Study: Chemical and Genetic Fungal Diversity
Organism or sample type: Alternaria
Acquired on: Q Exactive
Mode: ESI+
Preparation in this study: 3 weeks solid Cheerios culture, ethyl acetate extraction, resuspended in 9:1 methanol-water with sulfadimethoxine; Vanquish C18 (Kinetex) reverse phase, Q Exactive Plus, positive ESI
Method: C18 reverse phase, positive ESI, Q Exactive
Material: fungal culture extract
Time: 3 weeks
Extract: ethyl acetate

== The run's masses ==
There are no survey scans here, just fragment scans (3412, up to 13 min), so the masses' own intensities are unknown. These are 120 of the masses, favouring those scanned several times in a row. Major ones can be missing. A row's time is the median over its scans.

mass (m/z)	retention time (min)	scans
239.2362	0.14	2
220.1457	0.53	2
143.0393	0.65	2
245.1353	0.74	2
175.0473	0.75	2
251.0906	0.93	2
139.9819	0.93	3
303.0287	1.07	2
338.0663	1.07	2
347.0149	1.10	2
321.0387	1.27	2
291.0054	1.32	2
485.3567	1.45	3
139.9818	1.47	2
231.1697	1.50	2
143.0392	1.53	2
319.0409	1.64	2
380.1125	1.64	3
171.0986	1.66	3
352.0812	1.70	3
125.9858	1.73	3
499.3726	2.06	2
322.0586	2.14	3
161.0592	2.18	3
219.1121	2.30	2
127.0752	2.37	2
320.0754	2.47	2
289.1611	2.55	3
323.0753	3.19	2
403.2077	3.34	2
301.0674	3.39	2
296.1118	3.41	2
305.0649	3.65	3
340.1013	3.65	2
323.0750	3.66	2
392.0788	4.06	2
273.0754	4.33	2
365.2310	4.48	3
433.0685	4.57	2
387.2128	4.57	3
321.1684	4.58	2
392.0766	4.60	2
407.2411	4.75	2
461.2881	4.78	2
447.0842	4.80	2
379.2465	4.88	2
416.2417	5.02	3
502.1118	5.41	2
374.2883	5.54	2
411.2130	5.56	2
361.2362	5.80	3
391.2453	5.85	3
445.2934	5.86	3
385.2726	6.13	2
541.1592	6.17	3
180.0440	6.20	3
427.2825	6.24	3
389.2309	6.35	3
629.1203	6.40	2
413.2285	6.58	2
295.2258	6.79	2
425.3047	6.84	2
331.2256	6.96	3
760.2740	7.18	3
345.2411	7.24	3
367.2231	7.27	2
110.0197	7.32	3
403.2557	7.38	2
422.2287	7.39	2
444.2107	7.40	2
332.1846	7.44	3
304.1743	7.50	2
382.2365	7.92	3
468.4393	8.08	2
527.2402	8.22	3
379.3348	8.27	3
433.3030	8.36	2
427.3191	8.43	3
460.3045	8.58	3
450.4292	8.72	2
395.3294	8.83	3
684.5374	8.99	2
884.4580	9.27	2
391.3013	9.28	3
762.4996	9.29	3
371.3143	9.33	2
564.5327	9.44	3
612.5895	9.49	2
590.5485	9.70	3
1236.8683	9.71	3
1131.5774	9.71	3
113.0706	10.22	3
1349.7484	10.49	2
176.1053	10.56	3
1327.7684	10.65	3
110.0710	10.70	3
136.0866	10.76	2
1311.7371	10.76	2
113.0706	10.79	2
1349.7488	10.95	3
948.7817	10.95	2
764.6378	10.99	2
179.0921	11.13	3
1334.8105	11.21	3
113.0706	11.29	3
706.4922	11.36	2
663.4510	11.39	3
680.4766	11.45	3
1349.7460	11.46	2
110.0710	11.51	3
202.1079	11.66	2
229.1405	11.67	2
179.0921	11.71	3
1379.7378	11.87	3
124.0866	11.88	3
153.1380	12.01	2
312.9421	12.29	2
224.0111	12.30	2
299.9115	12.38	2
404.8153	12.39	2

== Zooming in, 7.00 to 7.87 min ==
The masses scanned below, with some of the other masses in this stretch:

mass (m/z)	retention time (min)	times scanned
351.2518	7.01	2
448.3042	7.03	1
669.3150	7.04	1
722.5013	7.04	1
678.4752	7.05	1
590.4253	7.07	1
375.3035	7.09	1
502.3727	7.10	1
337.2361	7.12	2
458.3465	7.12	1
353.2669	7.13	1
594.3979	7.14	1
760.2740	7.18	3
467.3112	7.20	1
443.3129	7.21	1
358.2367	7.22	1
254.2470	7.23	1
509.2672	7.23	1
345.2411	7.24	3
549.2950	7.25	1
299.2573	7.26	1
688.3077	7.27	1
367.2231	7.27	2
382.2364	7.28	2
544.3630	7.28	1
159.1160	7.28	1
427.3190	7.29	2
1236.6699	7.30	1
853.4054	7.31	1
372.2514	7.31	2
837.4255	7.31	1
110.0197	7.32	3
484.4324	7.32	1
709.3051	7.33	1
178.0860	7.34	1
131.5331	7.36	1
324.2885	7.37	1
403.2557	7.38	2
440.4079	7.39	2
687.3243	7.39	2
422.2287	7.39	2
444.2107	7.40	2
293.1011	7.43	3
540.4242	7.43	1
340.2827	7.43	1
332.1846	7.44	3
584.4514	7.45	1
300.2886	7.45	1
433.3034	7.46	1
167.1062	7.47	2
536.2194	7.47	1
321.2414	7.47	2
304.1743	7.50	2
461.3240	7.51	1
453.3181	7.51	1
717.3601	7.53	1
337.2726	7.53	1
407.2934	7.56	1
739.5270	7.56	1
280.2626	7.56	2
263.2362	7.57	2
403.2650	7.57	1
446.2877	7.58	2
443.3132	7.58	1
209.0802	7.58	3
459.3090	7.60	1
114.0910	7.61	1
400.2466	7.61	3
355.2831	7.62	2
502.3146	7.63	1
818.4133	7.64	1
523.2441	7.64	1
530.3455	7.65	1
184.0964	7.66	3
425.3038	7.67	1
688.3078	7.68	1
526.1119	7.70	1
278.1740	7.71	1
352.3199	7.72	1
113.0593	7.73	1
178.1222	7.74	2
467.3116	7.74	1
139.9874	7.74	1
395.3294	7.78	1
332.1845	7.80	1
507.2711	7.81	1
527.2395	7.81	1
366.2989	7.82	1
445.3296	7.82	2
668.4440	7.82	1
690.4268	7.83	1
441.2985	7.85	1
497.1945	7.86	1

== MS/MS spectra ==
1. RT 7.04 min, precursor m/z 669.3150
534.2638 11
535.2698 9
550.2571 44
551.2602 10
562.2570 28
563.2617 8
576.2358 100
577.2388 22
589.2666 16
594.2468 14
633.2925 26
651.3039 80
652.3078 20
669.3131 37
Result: Best ion formula, uncertain: C39H45N2O8+.
Annotated peaks: 534.2638: C35H36NO4+ | 550.2571: C35H36NO5+ | 562.2570: C36H36NO5+ | 576.2358: C36H34NO6+ | 589.2666: C37H37N2O5+ | 594.2468: C36H36NO7+ (C3H9NO lost) | 633.2925: C39H41N2O6+ (2 H2O lost) | 651.3039: C39H43N2O7+ (H2O lost) | 669.3131: C39H45N2O8+ precursor

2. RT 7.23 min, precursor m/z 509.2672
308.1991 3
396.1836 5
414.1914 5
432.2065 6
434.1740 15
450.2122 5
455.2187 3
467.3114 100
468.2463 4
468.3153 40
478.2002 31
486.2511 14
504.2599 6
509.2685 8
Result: Best ion formula, uncertain: C34H37O4+. Another ion of the same compound would help confirm this. Much of the strong signal is not assigned to this ion.

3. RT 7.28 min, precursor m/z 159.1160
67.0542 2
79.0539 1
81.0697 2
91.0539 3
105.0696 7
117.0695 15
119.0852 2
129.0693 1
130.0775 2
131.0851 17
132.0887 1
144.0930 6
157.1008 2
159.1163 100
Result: The ion is C12H15+.
Annotated peaks: 67.0542: C5H7+ (C7H8 lost) | 79.0539: C6H7+ (C6H8 lost) | 81.0697: C6H9+ (C6H6 lost) | 91.0539: C7H7+ (C5H8 lost) | 105.0696: C8H9+ (C4H6 lost) | 117.0695: C9H9+ (C3H6 lost) | 119.0852: C9H11+ (C3H4 lost) | 129.0693: C10H9+ (C2H6 lost) | 131.0851: C10H11+ (C2H4 lost) | 144.0930: C11H12+• | 159.1163: C12H15+ precursor

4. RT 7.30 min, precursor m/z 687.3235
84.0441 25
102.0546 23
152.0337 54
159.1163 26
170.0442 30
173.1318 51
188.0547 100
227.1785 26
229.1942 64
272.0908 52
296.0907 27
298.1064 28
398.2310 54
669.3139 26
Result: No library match. No confident formula. Neutral losses: H2O to 669.3139. Small ions: 173.1318 C13H17+, 170.0442 C7H8NO4+, 159.1163 C12H15+, 102.0546 C4H8NO2+, 84.0441 C4H6NO+.

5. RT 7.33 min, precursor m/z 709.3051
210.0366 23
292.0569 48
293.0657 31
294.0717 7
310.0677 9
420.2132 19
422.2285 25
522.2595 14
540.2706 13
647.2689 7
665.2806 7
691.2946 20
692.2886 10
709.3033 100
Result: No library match. Candidate ion formulas, none certain: C35H49O15+ 0.84. If right, neutral C35H48O15, [M+H]+. Assuming C35H49O15+: peaks explained: 691.2946 C35H47O14+, 665.2806 C33H45O14+, 647.2689 C33H43O13+, 293.0657 C14H13O7+. Neutral losses: H2O to 691.2946.

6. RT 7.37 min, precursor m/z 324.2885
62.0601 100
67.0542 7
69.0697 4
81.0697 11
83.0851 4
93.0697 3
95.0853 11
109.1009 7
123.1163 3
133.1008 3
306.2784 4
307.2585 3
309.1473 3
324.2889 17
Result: [M+H]+ of NAE 18:2, C20H37NO2.
Annotated peaks: 62.0601: C2H8NO+ | 67.0542: C5H7+ | 69.0697: C5H9+ | 81.0697: C6H9+ | 83.0851: C6H11+ | 95.0853: C7H11+ | 109.1009: C8H13+ | 306.2784: C20H36NO+ (H2O lost) | 324.2889: C20H38NO2+ precursor

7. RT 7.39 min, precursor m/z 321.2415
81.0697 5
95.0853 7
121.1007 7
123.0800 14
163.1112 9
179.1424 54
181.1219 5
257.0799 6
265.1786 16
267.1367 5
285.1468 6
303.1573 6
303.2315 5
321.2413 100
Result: The ion is C20H33O3+.
Annotated peaks: 81.0697: C6H9+ | 95.0853: C7H11+ | 121.1007: C9H13+ | 123.0800: C8H11O+ | 163.1112: C11H15O+ | 179.1424: C12H19O+ | 181.1219: C11H17O2+ | 265.1786: C16H25O3+ (C4H8 lost) | 303.2315: C20H31O2+ (H2O lost) | 321.2413: C20H33O3+ precursor

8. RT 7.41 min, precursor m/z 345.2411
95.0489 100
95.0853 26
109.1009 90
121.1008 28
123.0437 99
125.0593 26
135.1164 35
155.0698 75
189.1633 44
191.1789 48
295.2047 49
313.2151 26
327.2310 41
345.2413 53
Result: The ion is C22H33O3+.
Annotated peaks: 95.0489: C6H7O+ | 95.0853: C7H11+ | 109.1009: C8H13+ | 121.1008: C9H13+ | 123.0437: C7H7O2+ | 125.0593: C7H9O2+ | 135.1164: C10H15+ | 155.0698: C8H11O3+ | 189.1633: C14H21+ | 191.1789: C14H23+ | 295.2047: C21H27O+ | 313.2151: C21H29O2+ (CH4O lost) | 327.2310: C22H31O2+ (H2O lost) | 345.2413: C22H33O3+ precursor

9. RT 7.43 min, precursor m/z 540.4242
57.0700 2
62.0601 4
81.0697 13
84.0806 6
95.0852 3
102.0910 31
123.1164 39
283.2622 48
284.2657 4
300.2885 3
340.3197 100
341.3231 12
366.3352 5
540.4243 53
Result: The ion is C31H58NO6+.
Annotated peaks: 62.0601: C2H8NO+ | 81.0697: C6H9+ | 84.0806: C5H10N+ | 102.0910: C5H12NO+ | 123.1164: C9H15+ | 283.2622: C18H35O2+ | 340.3197: C21H42NO2+ | 366.3352: C23H44NO2+ | 540.4243: C31H58NO6+ precursor

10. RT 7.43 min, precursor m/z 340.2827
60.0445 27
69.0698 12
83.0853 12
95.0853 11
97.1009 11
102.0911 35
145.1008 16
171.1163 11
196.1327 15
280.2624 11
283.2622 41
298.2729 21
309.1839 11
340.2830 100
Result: The ion is C20H38NO3+.
Annotated peaks: 60.0445: C2H6NO+ | 69.0698: C5H9+ | 83.0853: C6H11+ | 95.0853: C7H11+ | 97.1009: C7H13+ | 102.0911: C5H12NO+ | 145.1008: C11H13+ | 171.1163: C13H15+ | 196.1327: C11H18NO2+ | 280.2624: C18H34NO+ (C2H4O2 lost) | 283.2622: C18H35O2+ (C2H3NO lost) | 298.2729: C18H36NO2+ (C2H2O lost) | 340.2830: C20H38NO3+ precursor

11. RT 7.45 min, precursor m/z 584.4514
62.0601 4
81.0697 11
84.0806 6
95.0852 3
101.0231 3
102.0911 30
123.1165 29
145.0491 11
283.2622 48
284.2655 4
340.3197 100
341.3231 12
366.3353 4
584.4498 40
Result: C33H62NO7+; most likely C33H61NO7 as [M+H]+. No structure assigned. Likely class: Fatty Acyls.
Structure candidates for C33H61NO7 [M+H]+, most likely first: CCCCCCCCCCCCCCCC(=O)OCCN1C(C)(C)CC(OC(=O)CCC(=O)OCCO)CC1(C)C (in silico): 19% | other: 81%
Annotated peaks: 62.0601: C2H8NO+ | 81.0697: C6H9+ | 84.0806: C5H10N+ | 102.0911: C5H12NO+ | 123.1165: C9H15+ | 145.0491: C6H9O4+ | 283.2622: C18H35O2+ | 340.3197: C21H42NO2+ | 366.3353: C23H44NO2+ | 584.4498: C33H62NO7+ precursor

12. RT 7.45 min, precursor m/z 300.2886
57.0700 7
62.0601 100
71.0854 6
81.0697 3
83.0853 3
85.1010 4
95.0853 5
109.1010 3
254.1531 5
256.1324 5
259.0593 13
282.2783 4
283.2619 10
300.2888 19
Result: Putatively Palmitoylethanolamide (C18H37NO2, [M+H]+): CCCCCCCCCCCCCCCC(=O)NCCO Shorthand NAE 16:0. Chain, branch and double-bond positions are not determined.
Annotated peaks: 57.0700: C4H9+ | 62.0601: C2H8NO+ | 71.0854: C5H11+ | 81.0697: C6H9+ | 83.0853: C6H11+ | 85.1010: C6H13+ | 95.0853: C7H11+ | 109.1010: C8H13+ | 282.2783: C18H36NO+ (H2O lost) | 283.2619: C18H35O2+ (NH3 lost) | 300.2888: C18H38NO2+ precursor

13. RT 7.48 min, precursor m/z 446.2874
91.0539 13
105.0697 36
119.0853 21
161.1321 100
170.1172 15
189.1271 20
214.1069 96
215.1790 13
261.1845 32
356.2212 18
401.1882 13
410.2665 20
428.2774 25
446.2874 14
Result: C26H40NO5+; most likely C26H39NO5 as [M+H]+. No structure assigned.
Annotated peaks: 91.0539: C7H7+ | 105.0697: C8H9+ | 119.0853: C9H11+ | 161.1321: C12H17+ | 170.1172: C9H16NO2+ | 189.1271: C13H17O+ | 214.1069: C10H16NO4+ | 215.1790: C16H23+ | 261.1845: C17H25O2+ | 356.2212: C22H30NO3+ (C4H10O2 lost) | 410.2665: C26H36NO3+ (2 H2O lost) | 428.2774: C26H38NO4+ (H2O lost) | 446.2874: C26H40NO5+ precursor

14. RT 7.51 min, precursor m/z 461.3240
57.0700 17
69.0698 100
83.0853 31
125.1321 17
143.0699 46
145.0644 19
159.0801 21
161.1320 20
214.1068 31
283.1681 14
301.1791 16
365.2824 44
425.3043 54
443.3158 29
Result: The ion is C28H45O5+.
Annotated peaks: 57.0700: C4H9+ | 69.0698: C5H9+ | 83.0853: C6H11+ | 125.1321: C9H17+ | 143.0699: C7H11O3+ | 145.0644: C10H9O+ | 159.0801: C11H11O+ | 161.1320: C12H17+ | 301.1791: C19H25O3+ | 365.2824: C26H37O+ | 425.3043: C28H41O3+ (2 H2O lost) | 443.3158: C28H43O4+ (H2O lost)

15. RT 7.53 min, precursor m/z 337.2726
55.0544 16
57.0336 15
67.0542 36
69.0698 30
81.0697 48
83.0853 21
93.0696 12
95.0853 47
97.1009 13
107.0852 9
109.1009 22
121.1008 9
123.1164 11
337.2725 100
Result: The ion is C21H37O3+.
Annotated peaks: 55.0544: C4H7+ | 57.0336: C3H5O+ | 67.0542: C5H7+ | 69.0698: C5H9+ | 81.0697: C6H9+ | 83.0853: C6H11+ | 93.0696: C7H9+ | 95.0853: C7H11+ | 97.1009: C7H13+ | 107.0852: C8H11+ | 109.1009: C8H13+ | 121.1008: C9H13+ | 123.1164: C9H15+ | 337.2725: C21H37O3+ precursor

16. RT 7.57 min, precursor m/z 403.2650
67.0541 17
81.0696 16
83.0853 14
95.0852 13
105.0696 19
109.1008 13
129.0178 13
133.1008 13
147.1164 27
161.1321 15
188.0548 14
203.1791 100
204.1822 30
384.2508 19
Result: Formula only (level 4): ion C17H35N6O5+; adduct uncertain.
Annotated peaks: 67.0541: C5H7+ | 81.0696: C6H9+ | 83.0853: C6H11+ | 95.0852: C7H11+ | 105.0696: C8H9+ | 109.1008: C8H13+ | 129.0178: C5H5O4+ | 133.1008: C10H13+ | 147.1164: C11H15+ | 161.1321: C12H17+ | 188.0548: C7H10NO5+

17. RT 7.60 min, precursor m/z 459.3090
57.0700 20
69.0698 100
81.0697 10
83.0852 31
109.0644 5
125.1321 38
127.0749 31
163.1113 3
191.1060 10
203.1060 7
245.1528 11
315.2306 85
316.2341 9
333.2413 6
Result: The ion is C28H43O5+.
Annotated peaks: 57.0700: C4H9+ | 69.0698: C5H9+ | 81.0697: C6H9+ | 83.0852: C6H11+ | 109.0644: C7H9O+ | 125.1321: C9H17+ | 127.0749: C7H11O2+ | 191.1060: C12H15O2+ | 203.1060: C13H15O2+ | 245.1528: C16H21O2+ | 315.2306: C21H31O2+ | 333.2413: C21H33O3+

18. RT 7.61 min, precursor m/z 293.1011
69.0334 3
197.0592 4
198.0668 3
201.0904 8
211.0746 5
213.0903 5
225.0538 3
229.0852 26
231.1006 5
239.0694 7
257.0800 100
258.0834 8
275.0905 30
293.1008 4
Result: [M+H]+, C15H16O6, c12cc(OC)cc(O)c1C(=O)OC1(C)CC(O)C(O)C=C21, Altenuene [level 2] A positional isomer or stereoisomer could give the same spectrum.
Annotated peaks: 69.0334: C4H5O+ | 197.0592: C13H9O2+ | 201.0904: C13H13O2+ (C2H4O4 lost) | 211.0746: C14H11O2+ | 213.0903: C14H13O2+ (CH4O4 lost) | 225.0538: C14H9O3+ | 229.0852: C14H13O3+ (CH2O2 + H2O lost) | 231.1006: C14H15O3+ (CH2O3 lost) | 239.0694: C15H11O3+ (3 H2O lost) | 257.0800: C15H13O4+ (2 H2O lost) | 275.0905: C15H15O5+ (H2O lost) | 293.1008: C15H17O6+ precursor

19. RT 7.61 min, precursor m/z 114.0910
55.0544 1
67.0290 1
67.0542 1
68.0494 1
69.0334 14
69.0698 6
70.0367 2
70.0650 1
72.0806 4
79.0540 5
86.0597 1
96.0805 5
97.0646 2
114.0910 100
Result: The ion is C6H12NO+.
Annotated peaks: 55.0544: C4H7+ (C2H5NO lost) | 67.0542: C5H7+ (CH5NO lost) | 68.0494: C4H6N+ (C2H6O lost) | 69.0334: C4H5O+ (C2H7N lost) | 69.0698: C5H9+ (CH3NO lost) | 70.0650: C4H8N+ (C2H4O lost) | 72.0806: C4H10N+ (C2H2O lost) | 79.0540: C6H7+ (H2O + NH3 lost) | 86.0597: C4H8NO+ (C2H4 lost) | 96.0805: C6H10N+ (H2O lost) | 97.0646: C6H9O+ (NH3 lost) | 114.0910: C6H12NO+ precursor

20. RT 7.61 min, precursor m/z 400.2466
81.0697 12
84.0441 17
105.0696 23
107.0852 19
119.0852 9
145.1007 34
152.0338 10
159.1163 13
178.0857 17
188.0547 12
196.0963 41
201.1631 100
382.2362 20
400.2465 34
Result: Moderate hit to Altersetin, C(C)=CC=CC1C=CC2CC(C)CCC2C1(C)C(O)=C1C(=O)C(C(C)O)N=C1O; C24H33NO4 as [M+H]+. The formula is firmer than the structure. The spectrum does not separate it from CC=CC=CC1C=CC2CC(C)CCC2C1(C)C(=O)c1c(O)[nH]c(C(C)O)c1O.
Annotated peaks: 81.0697: C6H9+ | 84.0441: C4H6NO+ | 105.0696: C8H9+ | 107.0852: C8H11+ | 119.0852: C9H11+ | 145.1007: C11H13+ | 152.0338: C7H6NO3+ | 159.1163: C12H15+ | 178.0857: C10H12NO2+ | 196.0963: C10H14NO3+ | 201.1631: C15H21+ | 382.2362: C24H32NO3+ (H2O lost) | 400.2465: C24H34NO4+ precursor

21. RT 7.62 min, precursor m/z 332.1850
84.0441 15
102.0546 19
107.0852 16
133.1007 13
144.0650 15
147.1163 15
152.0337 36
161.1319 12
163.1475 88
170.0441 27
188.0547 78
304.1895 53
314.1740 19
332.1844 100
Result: The ion is C19H26NO4+.
Annotated peaks: 84.0441: C4H6NO+ | 102.0546: C4H8NO2+ | 107.0852: C8H11+ | 133.1007: C10H13+ | 144.0650: C6H10NO3+ | 147.1163: C11H15+ | 152.0337: C7H6NO3+ | 161.1319: C12H17+ | 163.1475: C12H19+ | 170.0441: C7H8NO4+ | 304.1895: C18H26NO3+ (CO lost) | 314.1740: C19H24NO3+ (H2O lost) | 332.1844: C19H26NO4+ precursor

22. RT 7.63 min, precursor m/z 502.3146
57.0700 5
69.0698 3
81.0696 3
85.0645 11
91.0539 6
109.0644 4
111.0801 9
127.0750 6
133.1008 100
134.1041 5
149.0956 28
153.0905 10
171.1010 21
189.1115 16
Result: Level 3: C29H40O6 | [M+NH4]+ | CCCc1ccc(C2OC(C(O)CO)C3OC(c4ccc(CCC)cc4)OC(CCC)C3O2)cc1 or isomer.
Annotated peaks: 85.0645: C5H9O+ | 91.0539: C7H7+ | 109.0644: C7H9O+ | 133.1008: C10H13+ | 149.0956: C10H13O+ | 153.0905: C9H13O2+ | 171.1010: C9H15O3+ | 189.1115: C9H17O4+

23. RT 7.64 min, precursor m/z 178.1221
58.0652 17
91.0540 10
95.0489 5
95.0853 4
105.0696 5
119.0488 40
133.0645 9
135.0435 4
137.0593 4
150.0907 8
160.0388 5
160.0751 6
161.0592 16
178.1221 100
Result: The ion is C11H16NO+.
Structure candidates for C11H16NO [M]+, most likely first: (2-formylphenyl)methyl-trimethylazanium, C[N+](C)(C)Cc1ccccc1C=O: 25% | trimethyl(phenacyl)azanium, C[N+](C)(C)CC(=O)c1ccccc1: 4% | (3-formylphenyl)methyl-trimethylazanium, C[N+](C)(C)Cc1cccc(C=O)c1: 3% | other: 68%
Annotated peaks: 58.0652: C3H8N+ | 91.0540: C7H7+ (C4H9NO lost) | 95.0489: C6H7O+ (C5H9N lost) | 95.0853: C7H11+ (C4H5NO lost) | 105.0696: C8H9+ (C3H7NO lost) | 119.0488: C8H7O+ (C3H9N lost) | 133.0645: C9H9O+ (C2H7N lost) | 150.0907: C9H12NO+ (C2H4 lost) | 178.1221: C11H16NO+ precursor

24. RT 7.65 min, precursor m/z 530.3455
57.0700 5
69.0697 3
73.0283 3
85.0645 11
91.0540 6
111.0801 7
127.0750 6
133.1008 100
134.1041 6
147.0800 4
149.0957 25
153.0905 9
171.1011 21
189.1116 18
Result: The ion is C31H48NO6+. Likely class: Benzene and substituted derivatives.
Annotated peaks: 57.0700: C4H9+ | 85.0645: C5H9O+ | 91.0540: C7H7+ | 111.0801: C7H11O+ | 127.0750: C7H11O2+ | 133.1008: C10H13+ | 149.0957: C10H13O+ | 153.0905: C9H13O2+ | 171.1011: C9H15O3+ | 189.1116: C9H17O4+

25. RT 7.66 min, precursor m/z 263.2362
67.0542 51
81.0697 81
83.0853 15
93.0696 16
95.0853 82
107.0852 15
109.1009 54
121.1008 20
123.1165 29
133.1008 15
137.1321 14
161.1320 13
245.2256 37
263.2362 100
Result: The ion is C18H31O+.
Annotated peaks: 67.0542: C5H7+ | 81.0697: C6H9+ | 83.0853: C6H11+ | 93.0696: C7H9+ | 95.0853: C7H11+ | 107.0852: C8H11+ | 109.1009: C8H13+ | 121.1008: C9H13+ | 123.1165: C9H15+ | 133.1008: C10H13+ | 137.1321: C10H17+ | 161.1320: C12H17+ | 245.2256: C18H29+ (H2O lost) | 263.2362: C18H31O+ precursor

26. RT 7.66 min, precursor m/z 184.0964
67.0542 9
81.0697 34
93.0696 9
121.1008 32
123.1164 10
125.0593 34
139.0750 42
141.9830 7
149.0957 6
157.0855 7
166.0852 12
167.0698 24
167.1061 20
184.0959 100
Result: The ion is C9H14NO3+.
Structure candidates for C9H13NO3 [M+H]+, most likely first: 3-Aipta, CC(=O)C1=C(O)C(C(C)C)NC1=O: 18% | other: 82%
Annotated peaks: 67.0542: C5H7+ | 81.0697: C6H9+ | 93.0696: C7H9+ (C2H5NO3 lost) | 125.0593: C7H9O2+ (C2H5NO lost) | 139.0750: C8H11O2+ (CH3NO lost) | 157.0855: C8H13O3+ (HCN lost) | 166.0852: C9H12NO2+ (H2O lost) | 167.0698: C9H11O3+ (NH3 lost) | 184.0959: C9H14NO3+ precursor

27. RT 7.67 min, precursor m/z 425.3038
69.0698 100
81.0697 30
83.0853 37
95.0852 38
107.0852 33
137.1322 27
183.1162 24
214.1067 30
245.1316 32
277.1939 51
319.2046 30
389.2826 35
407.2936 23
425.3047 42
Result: The ion is C28H41O3+.
Annotated peaks: 69.0698: C5H9+ | 81.0697: C6H9+ | 83.0853: C6H11+ | 95.0852: C7H11+ | 107.0852: C8H11+ | 137.1322: C10H17+ | 183.1162: C14H15+ | 277.1939: C21H25+ | 389.2826: C28H37O+ (2 H2O lost) | 407.2936: C28H39O2+ (H2O lost) | 425.3047: C28H41O3+ precursor

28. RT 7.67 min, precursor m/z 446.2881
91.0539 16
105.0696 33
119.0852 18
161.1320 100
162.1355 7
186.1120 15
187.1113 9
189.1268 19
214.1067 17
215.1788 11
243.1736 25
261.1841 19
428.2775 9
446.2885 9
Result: The ion is C26H40NO5+.
Annotated peaks: 91.0539: C7H7+ | 105.0696: C8H9+ | 119.0852: C9H11+ | 161.1320: C12H17+ | 186.1120: C9H16NO3+ | 187.1113: C13H15O+ | 189.1268: C13H17O+ | 214.1067: C10H16NO4+ | 215.1788: C16H23+ | 243.1736: C17H23O+ | 261.1841: C17H25O2+ | 428.2775: C26H38NO4+ (H2O lost) | 446.2885: C26H40NO5+ precursor

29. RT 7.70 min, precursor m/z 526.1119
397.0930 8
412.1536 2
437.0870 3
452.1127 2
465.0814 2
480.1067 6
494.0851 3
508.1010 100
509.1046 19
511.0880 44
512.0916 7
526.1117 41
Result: The ion is C29H20NO9+.
Annotated peaks: 480.1067: C28H18NO7+ (CH2O2 lost) | 508.1010: C29H18NO8+ (H2O lost) | 511.0880: C28H17NO9+• | 526.1117: C29H20NO9+ precursor

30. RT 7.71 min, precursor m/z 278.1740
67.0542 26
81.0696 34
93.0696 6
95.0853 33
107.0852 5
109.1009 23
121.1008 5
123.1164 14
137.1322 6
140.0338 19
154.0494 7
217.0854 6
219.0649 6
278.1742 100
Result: C16H24NO3+; most likely C16H23NO3 as [M+H]+. No structure assigned.
Structure candidates for C16H23NO3 [M+H]+, most likely first: Cordypyridone B, C=CC1(C)CC(C)CC(C)C1c1c(O)ccn(O)c1=O: 18% | CC1CC(C)C2c3c(ccn(O)c3=O)OC(C)C2(C)C1: 8% | Asperpyridone A, COn1ccc2c(c1=O)C1C(C)CC(C)CC1C(C)O2: 4% | Hypocrellutin A, CC1CC(C)C2c3c(ccn(O)c3=O)OC(C)(C1)C2C: 4% | Methyl pyridoxatin, C=CC1CC(C)CC(C)C1c1c(O)ccn(OC)c1=O: 3% | other: 63%
Annotated peaks: 67.0542: C5H7+ | 81.0696: C6H9+ | 93.0696: C7H9+ | 95.0853: C7H11+ | 107.0852: C8H11+ | 109.1009: C8H13+ | 121.1008: C9H13+ | 123.1164: C9H15+ | 137.1322: C10H17+ | 140.0338: C6H6NO3+ | 154.0494: C7H8NO3+ | 278.1742: C16H24NO3+ precursor

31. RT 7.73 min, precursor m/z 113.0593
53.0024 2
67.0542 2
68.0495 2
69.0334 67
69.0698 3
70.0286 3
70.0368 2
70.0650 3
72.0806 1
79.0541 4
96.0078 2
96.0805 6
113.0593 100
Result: [M+H-H2O]+ of C6H10O3; best candidate, uncertain: (Hydroxyethyl)methacrylate, C=C(C)C(=O)OCCO.
Structure candidates for C6H10O3 [M+H-H2O]+, most likely first: (Hydroxyethyl)methacrylate, C=C(C)C(=O)OCCO: 67% | other: 33%
Annotated peaks: 69.0334: C4H5O+ (C2H4O lost) | 69.0698: C5H9+ (CO2 lost) | 113.0593: C6H9O2+ precursor

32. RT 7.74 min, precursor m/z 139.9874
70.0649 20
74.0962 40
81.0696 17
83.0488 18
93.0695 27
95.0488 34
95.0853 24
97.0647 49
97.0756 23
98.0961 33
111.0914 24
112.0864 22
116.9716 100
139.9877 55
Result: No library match. No confident formula.

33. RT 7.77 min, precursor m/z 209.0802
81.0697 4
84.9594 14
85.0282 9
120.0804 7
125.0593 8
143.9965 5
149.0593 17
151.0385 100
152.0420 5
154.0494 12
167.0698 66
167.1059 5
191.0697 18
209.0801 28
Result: The ion is C11H13O4+.
Annotated peaks: 85.0282: C4H5O2+ | 125.0593: C7H9O2+ (C4H4O2 lost) | 149.0593: C9H9O2+ (C2H4O2 lost) | 151.0385: C8H7O3+ (C3H6O lost) | 167.0698: C9H11O3+ (C2H2O lost) | 191.0697: C11H11O3+ (H2O lost) | 209.0801: C11H13O4+ precursor

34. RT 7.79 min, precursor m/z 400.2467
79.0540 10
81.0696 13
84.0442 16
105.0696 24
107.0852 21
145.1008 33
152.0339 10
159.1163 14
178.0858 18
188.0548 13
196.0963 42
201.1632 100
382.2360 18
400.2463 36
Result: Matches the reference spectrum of Altersetin. Formula C24H33NO4, ion [M+H]+, structure CC=CC=CC1C=CC2CC(C)CCC2C1(C)C(O)=C1C(=O)C(C(C)O)N=C1O. Ambiguous: CC=CC=CC1C=CC2CC(C)CCC2C1(C)C(=O)c1c(O)[nH]c(C(C)O)c1O fits too.
Annotated peaks: 79.0540: C6H7+ | 81.0696: C6H9+ | 84.0442: C4H6NO+ | 105.0696: C8H9+ | 107.0852: C8H11+ | 145.1008: C11H13+ | 152.0339: C7H6NO3+ | 159.1163: C12H15+ | 178.0858: C10H12NO2+ | 196.0963: C10H14NO3+ | 201.1632: C15H21+ | 382.2360: C24H32NO3+ (H2O lost) | 400.2463: C24H34NO4+ precursor

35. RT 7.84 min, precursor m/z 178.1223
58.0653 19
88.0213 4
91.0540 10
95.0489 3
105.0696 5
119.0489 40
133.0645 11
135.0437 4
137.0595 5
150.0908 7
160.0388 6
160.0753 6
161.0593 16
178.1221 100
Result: The ion is C11H16NO+.
Structure candidates for C11H16NO [M]+, most likely first: (2-formylphenyl)methyl-trimethylazanium, C[N+](C)(C)Cc1ccccc1C=O: 25% | trimethyl(phenacyl)azanium, C[N+](C)(C)CC(=O)c1ccccc1: 4% | (3-formylphenyl)methyl-trimethylazanium, C[N+](C)(C)Cc1cccc(C=O)c1: 3% | other: 68%
Annotated peaks: 58.0653: C3H8N+ | 91.0540: C7H7+ (C4H9NO lost) | 95.0489: C6H7O+ (C5H9N lost) | 105.0696: C8H9+ (C3H7NO lost) | 119.0489: C8H7O+ (C3H9N lost) | 133.0645: C9H9O+ (C2H7N lost) | 150.0908: C9H12NO+ (C2H4 lost) | 178.1221: C11H16NO+ precursor

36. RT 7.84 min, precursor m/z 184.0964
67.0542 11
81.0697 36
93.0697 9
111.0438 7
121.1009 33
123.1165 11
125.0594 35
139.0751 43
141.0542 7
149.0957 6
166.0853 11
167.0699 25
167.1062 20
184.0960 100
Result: The ion is C9H14NO3+.
Structure candidates for C9H13NO3 [M+H]+, most likely first: 3-Aipta, CC(=O)C1=C(O)C(C(C)C)NC1=O: 18% | other: 82%
Annotated peaks: 67.0542: C5H7+ | 81.0697: C6H9+ | 93.0697: C7H9+ (C2H5NO3 lost) | 111.0438: C6H7O2+ (C3H7NO lost) | 125.0594: C7H9O2+ (C2H5NO lost) | 139.0751: C8H11O2+ (CH3NO lost) | 141.0542: C7H9O3+ (C2H5N lost) | 166.0853: C9H12NO2+ (H2O lost) | 167.0699: C9H11O3+ (NH3 lost) | 184.0960: C9H14NO3+ precursor

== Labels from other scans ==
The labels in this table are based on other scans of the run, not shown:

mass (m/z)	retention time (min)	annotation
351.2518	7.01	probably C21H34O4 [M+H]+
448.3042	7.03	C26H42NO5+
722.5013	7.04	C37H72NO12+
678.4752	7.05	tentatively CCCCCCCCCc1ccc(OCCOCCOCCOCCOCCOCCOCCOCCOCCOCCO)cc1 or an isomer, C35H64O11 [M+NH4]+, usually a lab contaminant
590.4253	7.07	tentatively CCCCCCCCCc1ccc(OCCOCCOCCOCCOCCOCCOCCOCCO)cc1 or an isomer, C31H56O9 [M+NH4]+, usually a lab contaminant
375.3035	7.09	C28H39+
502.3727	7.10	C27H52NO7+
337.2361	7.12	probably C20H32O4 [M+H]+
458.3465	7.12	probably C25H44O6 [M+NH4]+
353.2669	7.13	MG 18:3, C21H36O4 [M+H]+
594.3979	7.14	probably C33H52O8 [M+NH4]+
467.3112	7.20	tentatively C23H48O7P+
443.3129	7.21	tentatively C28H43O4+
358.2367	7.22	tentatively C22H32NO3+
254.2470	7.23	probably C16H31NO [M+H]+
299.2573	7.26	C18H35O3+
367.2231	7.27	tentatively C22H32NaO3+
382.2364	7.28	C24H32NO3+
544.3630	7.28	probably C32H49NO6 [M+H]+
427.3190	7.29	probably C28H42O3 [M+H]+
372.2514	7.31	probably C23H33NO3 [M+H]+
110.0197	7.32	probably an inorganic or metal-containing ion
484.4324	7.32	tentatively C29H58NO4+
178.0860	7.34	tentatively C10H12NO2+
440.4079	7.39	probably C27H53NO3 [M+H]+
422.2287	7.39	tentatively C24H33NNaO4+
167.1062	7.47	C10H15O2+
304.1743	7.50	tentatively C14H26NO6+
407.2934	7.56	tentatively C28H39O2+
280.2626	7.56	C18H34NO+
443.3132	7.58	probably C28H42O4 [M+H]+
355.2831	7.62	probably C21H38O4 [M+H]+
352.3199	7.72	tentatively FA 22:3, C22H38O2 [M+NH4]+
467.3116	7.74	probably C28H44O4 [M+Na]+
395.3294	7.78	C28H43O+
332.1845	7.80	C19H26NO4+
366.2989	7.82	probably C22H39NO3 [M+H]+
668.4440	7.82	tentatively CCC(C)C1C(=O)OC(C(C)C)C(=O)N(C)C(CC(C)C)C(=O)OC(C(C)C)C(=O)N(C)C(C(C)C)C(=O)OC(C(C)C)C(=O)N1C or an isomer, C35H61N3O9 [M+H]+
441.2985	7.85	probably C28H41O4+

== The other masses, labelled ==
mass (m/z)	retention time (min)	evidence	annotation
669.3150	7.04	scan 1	tentatively C39H45N2O8+
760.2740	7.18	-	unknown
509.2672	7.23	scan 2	tentatively C34H37O4+ (the spectrum may be mixed)
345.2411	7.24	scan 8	C22H33O3+
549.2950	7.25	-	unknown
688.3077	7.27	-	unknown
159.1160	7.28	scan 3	C12H15+
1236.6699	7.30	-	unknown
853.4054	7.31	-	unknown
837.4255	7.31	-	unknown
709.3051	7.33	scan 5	unknown
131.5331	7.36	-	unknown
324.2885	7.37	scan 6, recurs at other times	NAE 18:2, C20H37NO2 [M+H]+ (perhaps background, or a peak's tail)
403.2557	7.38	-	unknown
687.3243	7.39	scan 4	unknown
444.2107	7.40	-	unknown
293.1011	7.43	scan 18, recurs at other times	putatively Altenuene, C15H16O6 [M+H]+ (perhaps background, or a peak's tail)
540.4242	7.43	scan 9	C31H58NO6+
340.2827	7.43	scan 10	C20H38NO3+
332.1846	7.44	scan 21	C19H26NO4+
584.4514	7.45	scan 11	probably C33H61NO7 [M+H]+
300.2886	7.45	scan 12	putatively Palmitoylethanolamide or an isomer, C18H37NO2 [M+H]+
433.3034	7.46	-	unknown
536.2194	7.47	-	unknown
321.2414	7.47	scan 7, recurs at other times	C20H33O3+ (perhaps background, or a peak's tail)
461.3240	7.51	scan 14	C28H45O5+
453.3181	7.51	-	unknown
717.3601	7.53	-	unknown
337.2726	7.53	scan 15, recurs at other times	C21H37O3+ (perhaps background, or a peak's tail)
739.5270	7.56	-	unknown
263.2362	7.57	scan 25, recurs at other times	C18H31O+ (perhaps background, or a peak's tail)
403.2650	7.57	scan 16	C17H35N6O5+
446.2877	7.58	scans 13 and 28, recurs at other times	probably C26H39NO5 [M+H]+ (perhaps background, or a peak's tail)
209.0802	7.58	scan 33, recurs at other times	C11H13O4+ (perhaps background, or a peak's tail)
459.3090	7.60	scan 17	C28H43O5+
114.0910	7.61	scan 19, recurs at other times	C6H12NO+ (perhaps background, or a peak's tail)
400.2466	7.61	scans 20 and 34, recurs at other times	putatively Altersetin or an isomer, C24H33NO4 [M+H]+ (perhaps background, or a peak's tail)
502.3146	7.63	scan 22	tentatively CCCc1ccc(C2OC(C(O)CO)C3OC(c4ccc(CCC)cc4)OC(CCC)C3O2)cc1 or an isomer, C29H40O6 [M+NH4]+
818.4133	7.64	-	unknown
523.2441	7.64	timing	probably [M+K]+ of the molecule that gives 502.3146 (C29H40O6)
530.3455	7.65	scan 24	C31H48NO6+
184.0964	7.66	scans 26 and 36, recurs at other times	C9H14NO3+ (perhaps background, or a peak's tail)
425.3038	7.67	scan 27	C28H41O3+
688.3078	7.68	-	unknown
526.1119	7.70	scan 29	C29H20NO9+
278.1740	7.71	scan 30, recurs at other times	probably C16H23NO3 [M+H]+ (perhaps background, or a peak's tail)
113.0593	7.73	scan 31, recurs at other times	tentatively (Hydroxyethyl)methacrylate, C6H10O3 [M+H-H2O]+, usually a lab contaminant (perhaps background, or a peak's tail)
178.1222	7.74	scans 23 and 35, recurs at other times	C11H16NO+ (perhaps background, or a peak's tail)
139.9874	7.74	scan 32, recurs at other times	unknown (perhaps background, or a peak's tail)
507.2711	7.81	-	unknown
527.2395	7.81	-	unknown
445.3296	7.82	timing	probably [M+H]+ of the molecule that gives 467.3116 (C28H44O4)
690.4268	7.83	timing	probably [M+Na]+ of the molecule that gives 668.4440 (C35H61N3O9)
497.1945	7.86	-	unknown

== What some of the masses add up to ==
- At 7.63 min, 2 masses probably come from one molecule, tentatively CCCc1ccc(C2OC(C(O)CO)C3OC(c4ccc(CCC)cc4)OC(CCC)C3O2)cc1 or an isomer (C29H40O6): 502.3146 [M+NH4]+ and 523.2441 [M+K]+.
- At 7.74 min, 2 masses probably come from one molecule, C28H44O4: 467.3116 [M+Na]+ and 445.3296 [M+H]+.
- At 7.82 min, 2 masses probably come from one molecule, tentatively CCC(C)C1C(=O)OC(C(C)C)C(=O)N(C)C(CC(C)C)C(=O)OC(C(C)C)C(=O)N(C)C(C(C)C)C(=O)OC(C(C)C)C(=O)N1C or an isomer (C35H61N3O9): 668.4440 [M+H]+ and 690.4268 [M+Na]+.